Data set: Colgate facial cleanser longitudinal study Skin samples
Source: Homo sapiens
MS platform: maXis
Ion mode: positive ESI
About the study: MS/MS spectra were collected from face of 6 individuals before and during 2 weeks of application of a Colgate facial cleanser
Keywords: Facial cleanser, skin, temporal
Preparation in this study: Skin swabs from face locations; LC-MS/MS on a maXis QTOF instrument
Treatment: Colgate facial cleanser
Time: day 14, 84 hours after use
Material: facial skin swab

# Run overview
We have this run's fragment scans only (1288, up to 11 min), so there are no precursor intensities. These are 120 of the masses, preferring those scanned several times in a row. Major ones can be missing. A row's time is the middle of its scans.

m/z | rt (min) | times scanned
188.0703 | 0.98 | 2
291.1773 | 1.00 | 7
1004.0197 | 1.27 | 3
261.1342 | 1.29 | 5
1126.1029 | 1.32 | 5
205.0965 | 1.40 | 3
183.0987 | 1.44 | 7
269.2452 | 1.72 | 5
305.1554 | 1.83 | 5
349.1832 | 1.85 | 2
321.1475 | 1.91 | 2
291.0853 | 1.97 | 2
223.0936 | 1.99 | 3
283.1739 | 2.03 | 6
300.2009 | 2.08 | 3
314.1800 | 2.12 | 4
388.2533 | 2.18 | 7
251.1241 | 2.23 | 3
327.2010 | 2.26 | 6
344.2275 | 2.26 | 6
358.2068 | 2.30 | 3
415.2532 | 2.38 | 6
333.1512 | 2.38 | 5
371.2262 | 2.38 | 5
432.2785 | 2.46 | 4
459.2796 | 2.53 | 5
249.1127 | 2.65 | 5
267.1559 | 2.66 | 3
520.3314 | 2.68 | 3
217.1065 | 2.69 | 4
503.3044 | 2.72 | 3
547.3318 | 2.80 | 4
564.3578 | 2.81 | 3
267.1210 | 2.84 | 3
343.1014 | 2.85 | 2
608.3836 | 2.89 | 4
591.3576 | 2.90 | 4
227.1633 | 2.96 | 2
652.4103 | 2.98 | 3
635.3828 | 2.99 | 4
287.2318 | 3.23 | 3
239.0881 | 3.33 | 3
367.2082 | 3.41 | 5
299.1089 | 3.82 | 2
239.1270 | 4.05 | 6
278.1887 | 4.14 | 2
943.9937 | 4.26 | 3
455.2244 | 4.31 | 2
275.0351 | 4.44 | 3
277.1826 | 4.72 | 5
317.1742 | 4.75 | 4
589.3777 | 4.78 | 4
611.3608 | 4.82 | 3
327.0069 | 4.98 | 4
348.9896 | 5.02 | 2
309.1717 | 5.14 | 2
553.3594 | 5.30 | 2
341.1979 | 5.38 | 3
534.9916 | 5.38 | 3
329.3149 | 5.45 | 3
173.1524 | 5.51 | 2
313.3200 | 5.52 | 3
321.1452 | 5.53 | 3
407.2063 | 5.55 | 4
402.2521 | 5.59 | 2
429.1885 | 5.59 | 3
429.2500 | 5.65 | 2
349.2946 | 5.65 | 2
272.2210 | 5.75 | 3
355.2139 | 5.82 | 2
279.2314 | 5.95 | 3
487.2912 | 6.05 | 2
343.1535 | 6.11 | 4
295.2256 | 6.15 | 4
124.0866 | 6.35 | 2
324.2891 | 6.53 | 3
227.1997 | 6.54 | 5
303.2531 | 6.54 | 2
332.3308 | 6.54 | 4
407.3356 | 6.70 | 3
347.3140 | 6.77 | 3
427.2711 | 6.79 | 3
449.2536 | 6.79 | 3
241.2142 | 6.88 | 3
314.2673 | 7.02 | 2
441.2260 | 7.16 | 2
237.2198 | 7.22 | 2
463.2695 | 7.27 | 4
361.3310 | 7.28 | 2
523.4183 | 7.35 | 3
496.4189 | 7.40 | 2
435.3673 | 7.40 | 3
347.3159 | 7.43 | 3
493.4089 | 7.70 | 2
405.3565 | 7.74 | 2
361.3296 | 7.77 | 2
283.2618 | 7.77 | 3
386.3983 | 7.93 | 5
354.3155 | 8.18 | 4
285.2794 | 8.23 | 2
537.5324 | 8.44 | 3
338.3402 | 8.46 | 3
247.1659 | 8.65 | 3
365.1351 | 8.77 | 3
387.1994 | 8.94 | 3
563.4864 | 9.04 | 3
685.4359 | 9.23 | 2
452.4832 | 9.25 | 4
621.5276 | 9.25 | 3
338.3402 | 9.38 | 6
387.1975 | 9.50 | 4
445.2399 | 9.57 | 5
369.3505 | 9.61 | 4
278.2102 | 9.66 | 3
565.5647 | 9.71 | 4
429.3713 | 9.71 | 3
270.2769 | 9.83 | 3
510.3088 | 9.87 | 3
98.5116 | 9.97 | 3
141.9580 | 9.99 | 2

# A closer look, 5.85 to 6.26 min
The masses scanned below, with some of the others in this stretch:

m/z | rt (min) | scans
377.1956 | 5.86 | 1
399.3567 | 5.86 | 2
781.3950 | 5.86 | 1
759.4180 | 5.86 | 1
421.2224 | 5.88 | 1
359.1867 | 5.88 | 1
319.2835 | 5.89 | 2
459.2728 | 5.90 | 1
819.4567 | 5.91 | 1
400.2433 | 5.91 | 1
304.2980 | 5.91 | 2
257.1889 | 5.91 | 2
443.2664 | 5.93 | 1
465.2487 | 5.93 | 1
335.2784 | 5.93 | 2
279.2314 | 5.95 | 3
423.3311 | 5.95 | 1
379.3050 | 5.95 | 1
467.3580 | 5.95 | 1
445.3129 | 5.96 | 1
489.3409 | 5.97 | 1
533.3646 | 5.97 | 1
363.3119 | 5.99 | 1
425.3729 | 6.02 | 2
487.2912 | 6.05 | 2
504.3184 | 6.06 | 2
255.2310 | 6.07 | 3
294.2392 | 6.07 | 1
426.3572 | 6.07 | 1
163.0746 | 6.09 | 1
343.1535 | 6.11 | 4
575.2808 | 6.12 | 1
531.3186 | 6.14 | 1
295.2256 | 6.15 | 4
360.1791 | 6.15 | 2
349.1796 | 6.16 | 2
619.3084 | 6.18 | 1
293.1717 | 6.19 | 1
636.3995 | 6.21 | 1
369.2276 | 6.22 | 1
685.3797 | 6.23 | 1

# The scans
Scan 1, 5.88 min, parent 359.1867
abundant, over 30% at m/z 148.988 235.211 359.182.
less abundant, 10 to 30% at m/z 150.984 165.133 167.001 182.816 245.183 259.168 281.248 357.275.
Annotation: Likely formula C16H32O5S ([M+Na]+, ion C16H32NaO5S+). A better scan would help confirm this.
Assigned peaks: 148.988: C2H6NaO4S+; 167.001: C4H7O5S+ (C12H25Na lost); 359.182: C16H32NaO5S+ precursor

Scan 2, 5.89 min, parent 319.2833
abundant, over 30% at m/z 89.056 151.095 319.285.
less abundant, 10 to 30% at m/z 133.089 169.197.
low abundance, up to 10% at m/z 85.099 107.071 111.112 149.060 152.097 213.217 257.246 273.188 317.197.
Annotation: Likely formula C18H38O4 ([M+H]+, ion C18H39O4+). A better scan would help confirm this.
Assigned peaks: 107.071: C4H11O3+; 151.095: C6H15O4+ (C12H24 lost); 257.246: C16H33O2+ (C2H6O2 lost); 319.285: C18H39O4+ precursor

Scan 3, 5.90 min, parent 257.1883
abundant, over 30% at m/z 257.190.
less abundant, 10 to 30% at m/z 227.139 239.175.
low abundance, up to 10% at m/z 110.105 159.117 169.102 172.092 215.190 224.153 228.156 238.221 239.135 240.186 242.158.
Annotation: Ion formula C18H25O+; adduct and structure open. A better scan would help confirm this.

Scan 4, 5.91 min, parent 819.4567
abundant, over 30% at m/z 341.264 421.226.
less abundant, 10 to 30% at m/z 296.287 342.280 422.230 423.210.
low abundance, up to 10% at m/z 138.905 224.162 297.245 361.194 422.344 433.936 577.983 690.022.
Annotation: Tentative composition C36H76NaO14S2+. A better scan would help confirm this.
Assigned peaks: 341.264: C18H38NaO4+; 421.226: C20H37O7S+

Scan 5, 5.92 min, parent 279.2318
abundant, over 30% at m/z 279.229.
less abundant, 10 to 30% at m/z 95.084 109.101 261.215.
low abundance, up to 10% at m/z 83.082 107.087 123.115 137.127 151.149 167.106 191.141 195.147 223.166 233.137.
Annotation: Ion formula C18H31O2+; adduct and structure open.

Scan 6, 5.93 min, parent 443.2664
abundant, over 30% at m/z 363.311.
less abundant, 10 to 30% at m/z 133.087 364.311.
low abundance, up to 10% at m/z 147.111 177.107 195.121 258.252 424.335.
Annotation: Tentative composition C20H43O8S+. A better scan would help confirm this.
Assigned peaks: 133.087: C6H13O3+; 363.311: C20H43O5+ (SO3 lost)
Possible structures for C20H42O8S [M+H]+ (probability): CCCCCCCCCCCCOCCOCCOCCOCCOS(=O)(=O)O (0.24); CCCCCCCCCCOCCOCCOCCOCCCCOS(=O)(=O)O (0.04); other (0.72)

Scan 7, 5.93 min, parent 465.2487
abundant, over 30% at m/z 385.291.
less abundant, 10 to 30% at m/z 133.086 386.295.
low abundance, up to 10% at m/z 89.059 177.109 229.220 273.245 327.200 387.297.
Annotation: [M+Na]+ of C20H42O8S; a weak lead is CCCCCCCCCCCCOCCOCCOCCOCCOS(=O)(=O)O or something close to it. A better scan would help confirm this.
Assigned peaks: 89.059: C4H9O2+; 133.086: C6H13O3+; 385.291: C20H42NaO5+ (SO3 lost)

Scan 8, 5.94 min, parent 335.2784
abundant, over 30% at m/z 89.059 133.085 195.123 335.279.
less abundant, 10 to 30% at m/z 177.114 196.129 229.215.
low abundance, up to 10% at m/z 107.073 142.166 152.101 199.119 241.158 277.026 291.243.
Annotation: Likely formula C18H38O5 ([M+H]+, ion C18H39O5+). A better scan would help confirm this.
Assigned peaks: 195.123: C8H19O5+ (C10H20 lost); 229.215: C14H29O2+ (C4H10O3 lost); 335.279: C18H39O5+ precursor
Possible structures for C18H38O5 [M+H]+ (probability): 2-[2-[2-(2-decoxyethoxy)ethoxy]ethoxy]ethanol, CCCCCCCCCCOCCOCCOCCOCCO (0.31); 2-[2-[2-[2-(3-methylnonoxy)ethoxy]ethoxy]ethoxy]ethanol, CCCCCCC(C)CCOCCOCCOCCOCCO (0.03); 2-[2-[2-[2-(2-methylnonoxy)ethoxy]ethoxy]ethoxy]ethanol, CCCCCCCC(C)COCCOCCOCCOCCO (0.03); 2-[2-[2-[2-(6-methylnonoxy)ethoxy]ethoxy]ethoxy]ethanol, CCCC(C)CCCCCOCCOCCOCCOCCO (0.03); other (0.60)

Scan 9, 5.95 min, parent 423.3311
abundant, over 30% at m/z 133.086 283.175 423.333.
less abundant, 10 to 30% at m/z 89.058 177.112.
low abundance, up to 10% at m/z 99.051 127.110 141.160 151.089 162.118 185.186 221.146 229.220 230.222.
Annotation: Likely formula C22H46O7 ([M+H]+, ion C22H47O7+). A better scan would help confirm this.
Assigned peaks: 133.086: C6H13O3+; 177.112: C8H17O4+; 283.175: C12H27O7+ (C10H20 lost); 423.333: C22H47O7+ precursor
Possible structures for C22H46O7 [M+H]+ (probability): CCCCCCCCCCOCCOCCOCCOCCOCCOCCO (0.27); OCCCCCCCCCCCCOCCOCCOCCOCCOCCO (0.06); CCCCCC(CCCC)OCCOCCOCCOCCOCCOCCO (0.03); other (0.64)

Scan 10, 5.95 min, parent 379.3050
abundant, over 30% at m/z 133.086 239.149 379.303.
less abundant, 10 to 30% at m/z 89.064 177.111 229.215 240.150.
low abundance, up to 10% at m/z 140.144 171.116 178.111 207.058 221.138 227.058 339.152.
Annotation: Likely formula C20H42O6 ([M+H]+, ion C20H43O6+).
Assigned peaks: 133.086: C6H13O3+; 171.116: C13H15+; 177.111: C8H17O4+; 221.138: C10H21O5+ (C10H22O lost); 229.215: C14H29O2+ (C6H14O4 lost); 239.149: C10H23O6+ (C10H20 lost); 379.303: C20H43O6+ precursor
Possible structures for C20H42O6 [M+H]+ (probability): 2-[2-[2-[2-(2-decoxyethoxy)ethoxy]ethoxy]ethoxy]ethanol, CCCCCCCCCCOCCOCCOCCOCCOCCO (0.29); CC(C)CCCCCCCOCCOCCOCCOCCOCCO (0.14); CCCCCCC(C)CCOCCOCCOCCOCCOCCO (0.05); CC(C)CCCC(C)CCOCCOCCOCCOCCOCCO (0.04); other (0.48)

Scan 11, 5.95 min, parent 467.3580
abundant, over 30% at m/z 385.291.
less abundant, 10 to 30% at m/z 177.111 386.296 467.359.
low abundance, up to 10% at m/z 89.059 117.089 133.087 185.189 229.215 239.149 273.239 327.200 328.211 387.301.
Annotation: Tentative composition C24H51O8+. A better scan would help confirm this. Some main peaks are unassigned, so the spectrum may be mixed.

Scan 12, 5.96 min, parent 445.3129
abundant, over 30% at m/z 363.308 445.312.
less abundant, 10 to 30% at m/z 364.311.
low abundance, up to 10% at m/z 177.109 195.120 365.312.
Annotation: Appears at about the same time as scan 9, and the two masses fit one molecule, C22H46O7, as [M+H]+ there and [M+Na]+ here. That would make the ion C22H46NaO7+.
Assigned peaks: 363.308: C20H43O5+ (C2H3NaO2 lost); 445.312: C22H46NaO7+ precursor

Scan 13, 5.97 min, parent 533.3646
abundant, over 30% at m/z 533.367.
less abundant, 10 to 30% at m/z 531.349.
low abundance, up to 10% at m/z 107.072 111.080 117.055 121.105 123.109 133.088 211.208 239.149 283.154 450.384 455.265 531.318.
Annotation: Tentative composition C26H54NaO9+. Another ion of the same compound would help confirm this.

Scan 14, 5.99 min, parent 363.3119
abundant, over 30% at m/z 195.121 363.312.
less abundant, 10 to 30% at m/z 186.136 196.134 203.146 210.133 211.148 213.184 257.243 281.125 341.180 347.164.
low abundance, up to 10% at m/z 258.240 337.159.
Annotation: Tentative composition C20H43O5+. A better scan would help confirm this. Some main peaks are unassigned, so the spectrum may be mixed.

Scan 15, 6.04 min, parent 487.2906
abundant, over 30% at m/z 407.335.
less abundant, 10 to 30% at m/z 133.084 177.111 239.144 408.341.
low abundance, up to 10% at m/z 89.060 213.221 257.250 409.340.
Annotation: [M+H]+ of C22H46O9S; probably C12-alkyl-5-ethoxy-sulfate, CCCCCCCCCCCCOCCOCCOCCOCCOCCOS(=O)(=O)O or a near isomer.
Assigned peaks: 89.060: C4H9O2+; 133.084: C6H13O3+; 177.111: C8H17O4+; 213.221: C14H29O+; 239.144: C17H19O+; 407.335: C22H47O6+ (SO3 lost)

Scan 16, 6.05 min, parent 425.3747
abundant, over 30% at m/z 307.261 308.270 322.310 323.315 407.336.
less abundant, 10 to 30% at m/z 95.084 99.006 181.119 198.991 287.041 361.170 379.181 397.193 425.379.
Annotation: Likely formula C25H48N2O3 ([M+H]+, ion C25H49N2O3+). A better scan would help confirm this.
Assigned peaks: 95.084: C7H11+; 307.261: C20H35O2+ (C5H14N2O lost); 322.310: C21H40NO+ (C4H9NO2 lost)
Possible structures (probability): CCCCCCCCC=CCCCCCCCC(=O)NCCC[N+](C)(C)CC(=O)[O-] as [M+H]+ (0.34); CCCCCCCCC=CCCCCCCCC(=O)NCCC[N+](C)(C)CC(=O)O as [M]+ (0.17); CCCCCCC=CCCCCCCCCCC(=O)NCCC[N+](C)(C)CC(=O)[O-] as [M+H]+ (0.05); other (0.44)

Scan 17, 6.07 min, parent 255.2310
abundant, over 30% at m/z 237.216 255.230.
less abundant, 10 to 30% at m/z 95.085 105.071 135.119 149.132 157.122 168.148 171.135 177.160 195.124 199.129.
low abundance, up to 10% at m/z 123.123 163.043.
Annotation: Likely formula C16H30O2 ([M+H]+, ion C16H31O2+).

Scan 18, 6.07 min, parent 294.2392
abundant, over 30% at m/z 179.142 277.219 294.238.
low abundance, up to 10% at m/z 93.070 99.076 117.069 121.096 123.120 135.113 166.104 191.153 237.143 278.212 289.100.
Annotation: Ion formula C16H33NNaO2+; adduct and structure open. Another ion of the same compound would help confirm this.

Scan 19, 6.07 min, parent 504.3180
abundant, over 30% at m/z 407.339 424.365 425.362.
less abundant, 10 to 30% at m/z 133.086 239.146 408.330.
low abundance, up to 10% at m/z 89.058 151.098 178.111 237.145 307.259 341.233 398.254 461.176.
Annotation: Appears at about the same time as scan 15, and the two masses fit one molecule, C22H46O9S, as [M+H]+ there and [M+NH4]+ here. [M+NH4]+ of C22H46O9S; a weak lead is C12-alkyl-5-ethoxy-sulfate, CCCCCCCCCCCCOCCOCCOCCOCCOCCOS(=O)(=O)O or something close to it. A better scan would help confirm this.
Assigned peaks: 133.086: C6H13O3+; 239.146: C14H23OS+; 341.233: C19H33O5+; 398.254: C18H40NO6S+ (C4H10O3 lost); 407.339: C22H47O6+ (H3NO3S lost); 408.330: C21H46NO6+ (CH4O3S lost)

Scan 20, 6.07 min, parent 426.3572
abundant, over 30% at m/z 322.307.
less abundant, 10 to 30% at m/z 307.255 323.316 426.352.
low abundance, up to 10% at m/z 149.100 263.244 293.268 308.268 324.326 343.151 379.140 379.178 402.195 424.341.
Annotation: Tentative composition C25H48NO4+.
Assigned peaks: 322.307: C21H40NO+ (C4H8O3 lost); 324.326: C21H42NO+ (C4H6O3 lost); 426.352: C25H48NO4+ precursor

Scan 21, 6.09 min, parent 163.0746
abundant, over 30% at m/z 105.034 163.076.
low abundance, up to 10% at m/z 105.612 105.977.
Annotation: Likely formula C10H10O2 ([M+H]+, ion C10H11O2+). A better scan would help confirm this.
Assigned peaks: 105.034: C7H5O+ (C3H6O lost); 163.076: C10H11O2+ precursor
Possible structures for C10H10O2 [M+H]+ (probability): Allyl benzoate, C=CCOC(=O)c1ccccc1 (0.20); Benzoylacetone, CC(=O)CC(=O)c1ccccc1 (0.09); [6-(2-methoxyethenyl)cyclohexa-2,4-dien-1-ylidene]methanone, COC=CC1C=CC=CC1=C=O (0.08); other (0.63)

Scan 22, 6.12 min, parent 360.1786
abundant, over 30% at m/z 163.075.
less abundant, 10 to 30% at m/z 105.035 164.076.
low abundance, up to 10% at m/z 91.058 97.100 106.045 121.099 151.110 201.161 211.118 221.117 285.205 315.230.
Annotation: Tentatively Di(propylene glycol) dibenzoate, CC(COCC(C)OC(=O)c1ccccc1)OC(=O)c1ccccc1 (C20H22O5, [M+NH4]+). A better scan would help confirm this.
Assigned peaks: 97.100: C7H13+; 105.035: C7H5O+; 151.110: C10H15O+; 163.075: C10H11O2+ (C10H15NO3 lost); 221.117: C13H17O3+ (C7H9NO2 lost)
Possible structures for C20H22O5 [M+NH4]+ (probability): Di(propylene glycol) dibenzoate, CC(COCC(C)OC(=O)c1ccccc1)OC(=O)c1ccccc1 (0.56); 2-(2-benzoyloxypropoxy)propyl benzoate, CC(COC(=O)c1ccccc1)OCC(C)OC(=O)c1ccccc1 (0.10); 2-(1-benzoyloxypropan-2-yloxy)propyl benzoate, CC(COC(=O)c1ccccc1)OC(C)COC(=O)c1ccccc1 (0.05); 3-(3-benzoyloxypropoxy)propyl benzoate, O=C(OCCCOCCCOC(=O)c1ccccc1)c1ccccc1 (0.04); other (0.25)

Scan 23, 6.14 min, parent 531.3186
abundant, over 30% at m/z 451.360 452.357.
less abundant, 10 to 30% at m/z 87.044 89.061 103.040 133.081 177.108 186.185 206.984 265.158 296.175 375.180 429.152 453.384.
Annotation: Tentative composition C24H51O10S+. A better scan would help confirm this.

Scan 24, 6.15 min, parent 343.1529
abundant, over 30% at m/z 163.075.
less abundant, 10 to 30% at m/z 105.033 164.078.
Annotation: Elutes with scan 22, and together they fit one molecule, C20H22O5, as [M+NH4]+ there and [M+H]+ here. Tentatively Di(propylene glycol) dibenzoate, CC(COCC(C)OC(=O)c1ccccc1)OC(=O)c1ccccc1 (C20H22O5, [M+H]+).
Assigned peaks: 105.033: C7H5O+; 163.075: C10H11O2+ (C10H12O3 lost)
Possible structures for C20H22O5 [M+H]+ (probability): Di(propylene glycol) dibenzoate, CC(COCC(C)OC(=O)c1ccccc1)OC(=O)c1ccccc1 (0.61); 2-(2-benzoyloxypropoxy)propyl benzoate, CC(COC(=O)c1ccccc1)OCC(C)OC(=O)c1ccccc1 (0.11); 3-(3-benzoyloxypropoxy)propyl benzoate, O=C(OCCCOCCCOC(=O)c1ccccc1)c1ccccc1 (0.10); 2-(1-benzoyloxypropan-2-yloxy)propyl benzoate, CC(COC(=O)c1ccccc1)OC(C)COC(=O)c1ccccc1 (0.09); other (0.09)

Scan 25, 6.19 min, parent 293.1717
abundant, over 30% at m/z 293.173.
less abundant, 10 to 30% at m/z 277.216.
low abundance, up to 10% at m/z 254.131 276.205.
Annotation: Tentative composition C17H25O4+. A better scan would help confirm this.

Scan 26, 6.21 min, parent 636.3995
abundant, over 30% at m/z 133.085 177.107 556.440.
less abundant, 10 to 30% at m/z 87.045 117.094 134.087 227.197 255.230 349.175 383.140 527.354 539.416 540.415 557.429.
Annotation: Tentative composition C28H62NO12S+. A better scan would help confirm this.

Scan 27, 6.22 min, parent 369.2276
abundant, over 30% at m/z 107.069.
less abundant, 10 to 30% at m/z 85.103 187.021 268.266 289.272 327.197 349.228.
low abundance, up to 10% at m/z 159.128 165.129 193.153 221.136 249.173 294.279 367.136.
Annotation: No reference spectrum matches. No confident formula. Neutral losses: SO3 to 289.272. Low-mass fragments fit 107.069 C4H11O3+.

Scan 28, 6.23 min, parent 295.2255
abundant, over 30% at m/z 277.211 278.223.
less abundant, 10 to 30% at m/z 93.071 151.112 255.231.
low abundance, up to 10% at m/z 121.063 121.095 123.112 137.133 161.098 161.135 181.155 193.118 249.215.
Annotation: Ion formula C18H31O3+; adduct and structure open.

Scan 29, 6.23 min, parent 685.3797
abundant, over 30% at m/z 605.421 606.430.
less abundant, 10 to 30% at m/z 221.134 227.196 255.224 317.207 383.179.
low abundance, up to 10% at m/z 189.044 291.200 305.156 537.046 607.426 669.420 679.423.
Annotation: Likely formula C30H62O13S ([M+Na]+, ion C30H62NaO13S+). A better scan would help confirm this.
Assigned peaks: 291.200: C15H31O3S+; 605.421: C30H62NaO10+ (SO3 lost)
Possible structures for C30H62O13S [M+Na]+ (probability): CCCCCCCCCCCCOCCOCCOCCOCCOCCOCCOCCOCCOCCOS(=O)(=O)O (0.34); other (0.66)

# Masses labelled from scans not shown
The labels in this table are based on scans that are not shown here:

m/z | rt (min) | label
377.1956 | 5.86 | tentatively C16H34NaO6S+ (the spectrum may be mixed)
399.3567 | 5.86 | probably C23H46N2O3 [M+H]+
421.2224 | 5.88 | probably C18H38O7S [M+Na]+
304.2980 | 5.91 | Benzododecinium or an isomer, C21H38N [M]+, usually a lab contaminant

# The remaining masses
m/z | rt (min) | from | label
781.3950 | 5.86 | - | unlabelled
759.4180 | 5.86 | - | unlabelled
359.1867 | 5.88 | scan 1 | probably C16H32O5S [M+Na]+
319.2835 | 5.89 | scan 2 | probably C18H38O4 [M+H]+
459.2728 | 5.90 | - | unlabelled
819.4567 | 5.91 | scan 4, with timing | probably [2M+Na]+ of the molecule that gives 421.2224 (C18H38O7S)
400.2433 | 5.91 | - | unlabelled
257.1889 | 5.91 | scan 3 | probably C18H25O+
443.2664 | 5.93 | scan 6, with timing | probably [M+H]+ of the molecule that gives 465.2487 (tentatively CCCCCCCCCCCCOCCOCCOCCOCCOS(=O)(=O)O or an isomer), usually a lab contaminant
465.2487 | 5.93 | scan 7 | tentatively CCCCCCCCCCCCOCCOCCOCCOCCOS(=O)(=O)O or an isomer, C20H42O8S [M+Na]+, usually a lab contaminant
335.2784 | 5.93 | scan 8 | probably C18H38O5 [M+H]+
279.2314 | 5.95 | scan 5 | probably C18H31O2+
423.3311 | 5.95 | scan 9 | probably C22H46O7 [M+H]+
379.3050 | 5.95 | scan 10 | probably C20H42O6 [M+H]+
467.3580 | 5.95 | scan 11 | tentatively C24H51O8+ (the spectrum may be mixed)
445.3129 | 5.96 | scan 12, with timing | probably [M+Na]+ of the molecule that gives 423.3311 (C22H46O7)
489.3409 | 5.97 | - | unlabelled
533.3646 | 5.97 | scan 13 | tentatively C26H54NaO9+
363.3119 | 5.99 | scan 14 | tentatively C20H43O5+ (the spectrum may be mixed)
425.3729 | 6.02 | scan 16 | probably C25H48N2O3 [M+H]+
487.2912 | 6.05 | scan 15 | likely C12-alkyl-5-ethoxy-sulfate or an isomer, C22H46O9S [M+H]+, usually a lab contaminant
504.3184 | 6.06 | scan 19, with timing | probably [M+NH4]+ of the molecule that gives 487.2912 (likely C12-alkyl-5-ethoxy-sulfate or an isomer), usually a lab contaminant
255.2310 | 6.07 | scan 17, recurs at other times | probably C16H30O2 [M+H]+ (perhaps background, or a peak's tail)
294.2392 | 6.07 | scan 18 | probably C16H33NNaO2+
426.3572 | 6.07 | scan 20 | tentatively C25H48NO4+
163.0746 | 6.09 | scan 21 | probably C10H10O2 [M+H]+
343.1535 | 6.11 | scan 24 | tentatively Di(propylene glycol) dibenzoate, C20H22O5 [M+H]+, usually a lab contaminant
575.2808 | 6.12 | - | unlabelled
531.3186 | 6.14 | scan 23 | tentatively C24H51O10S+
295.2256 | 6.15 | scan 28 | probably C18H31O3+
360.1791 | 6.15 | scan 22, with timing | probably [M+NH4]+ of the molecule that gives 343.1535 (tentatively Di(propylene glycol) dibenzoate), usually a lab contaminant
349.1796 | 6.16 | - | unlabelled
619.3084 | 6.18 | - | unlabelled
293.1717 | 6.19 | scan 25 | tentatively C17H25O4+
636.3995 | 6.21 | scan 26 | tentatively C28H62NO12S+
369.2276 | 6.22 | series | probably an ethoxylated polymer, in a series 44.026 Da apart in neutral mass
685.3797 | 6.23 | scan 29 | probably C30H62O13S [M+Na]+

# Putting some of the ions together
- At 5.88 min, 2 masses probably come from one molecule, C18H38O7S: 421.2224 [M+Na]+ and 819.4567 [2M+Na]+.
- At 5.93 min, 2 masses probably come from one molecule, tentatively CCCCCCCCCCCCOCCOCCOCCOCCOS(=O)(=O)O or an isomer (C20H42O8S), usually a lab contaminant: 465.2487 [M+Na]+ and 443.2664 [M+H]+.
- At 5.95 min, 2 masses probably come from one molecule, C22H46O7: 423.3311 [M+H]+ and 445.3129 [M+Na]+.
- At 6.05 min, 2 masses probably come from one molecule, likely C12-alkyl-5-ethoxy-sulfate or an isomer (C22H46O9S), usually a lab contaminant: 487.2912 [M+H]+ and 504.3184 [M+NH4]+.
- At 6.11 min, 2 masses probably come from one molecule, tentatively Di(propylene glycol) dibenzoate (C20H22O5), usually a lab contaminant: 343.1535 [M+H]+ and 360.1791 [M+NH4]+.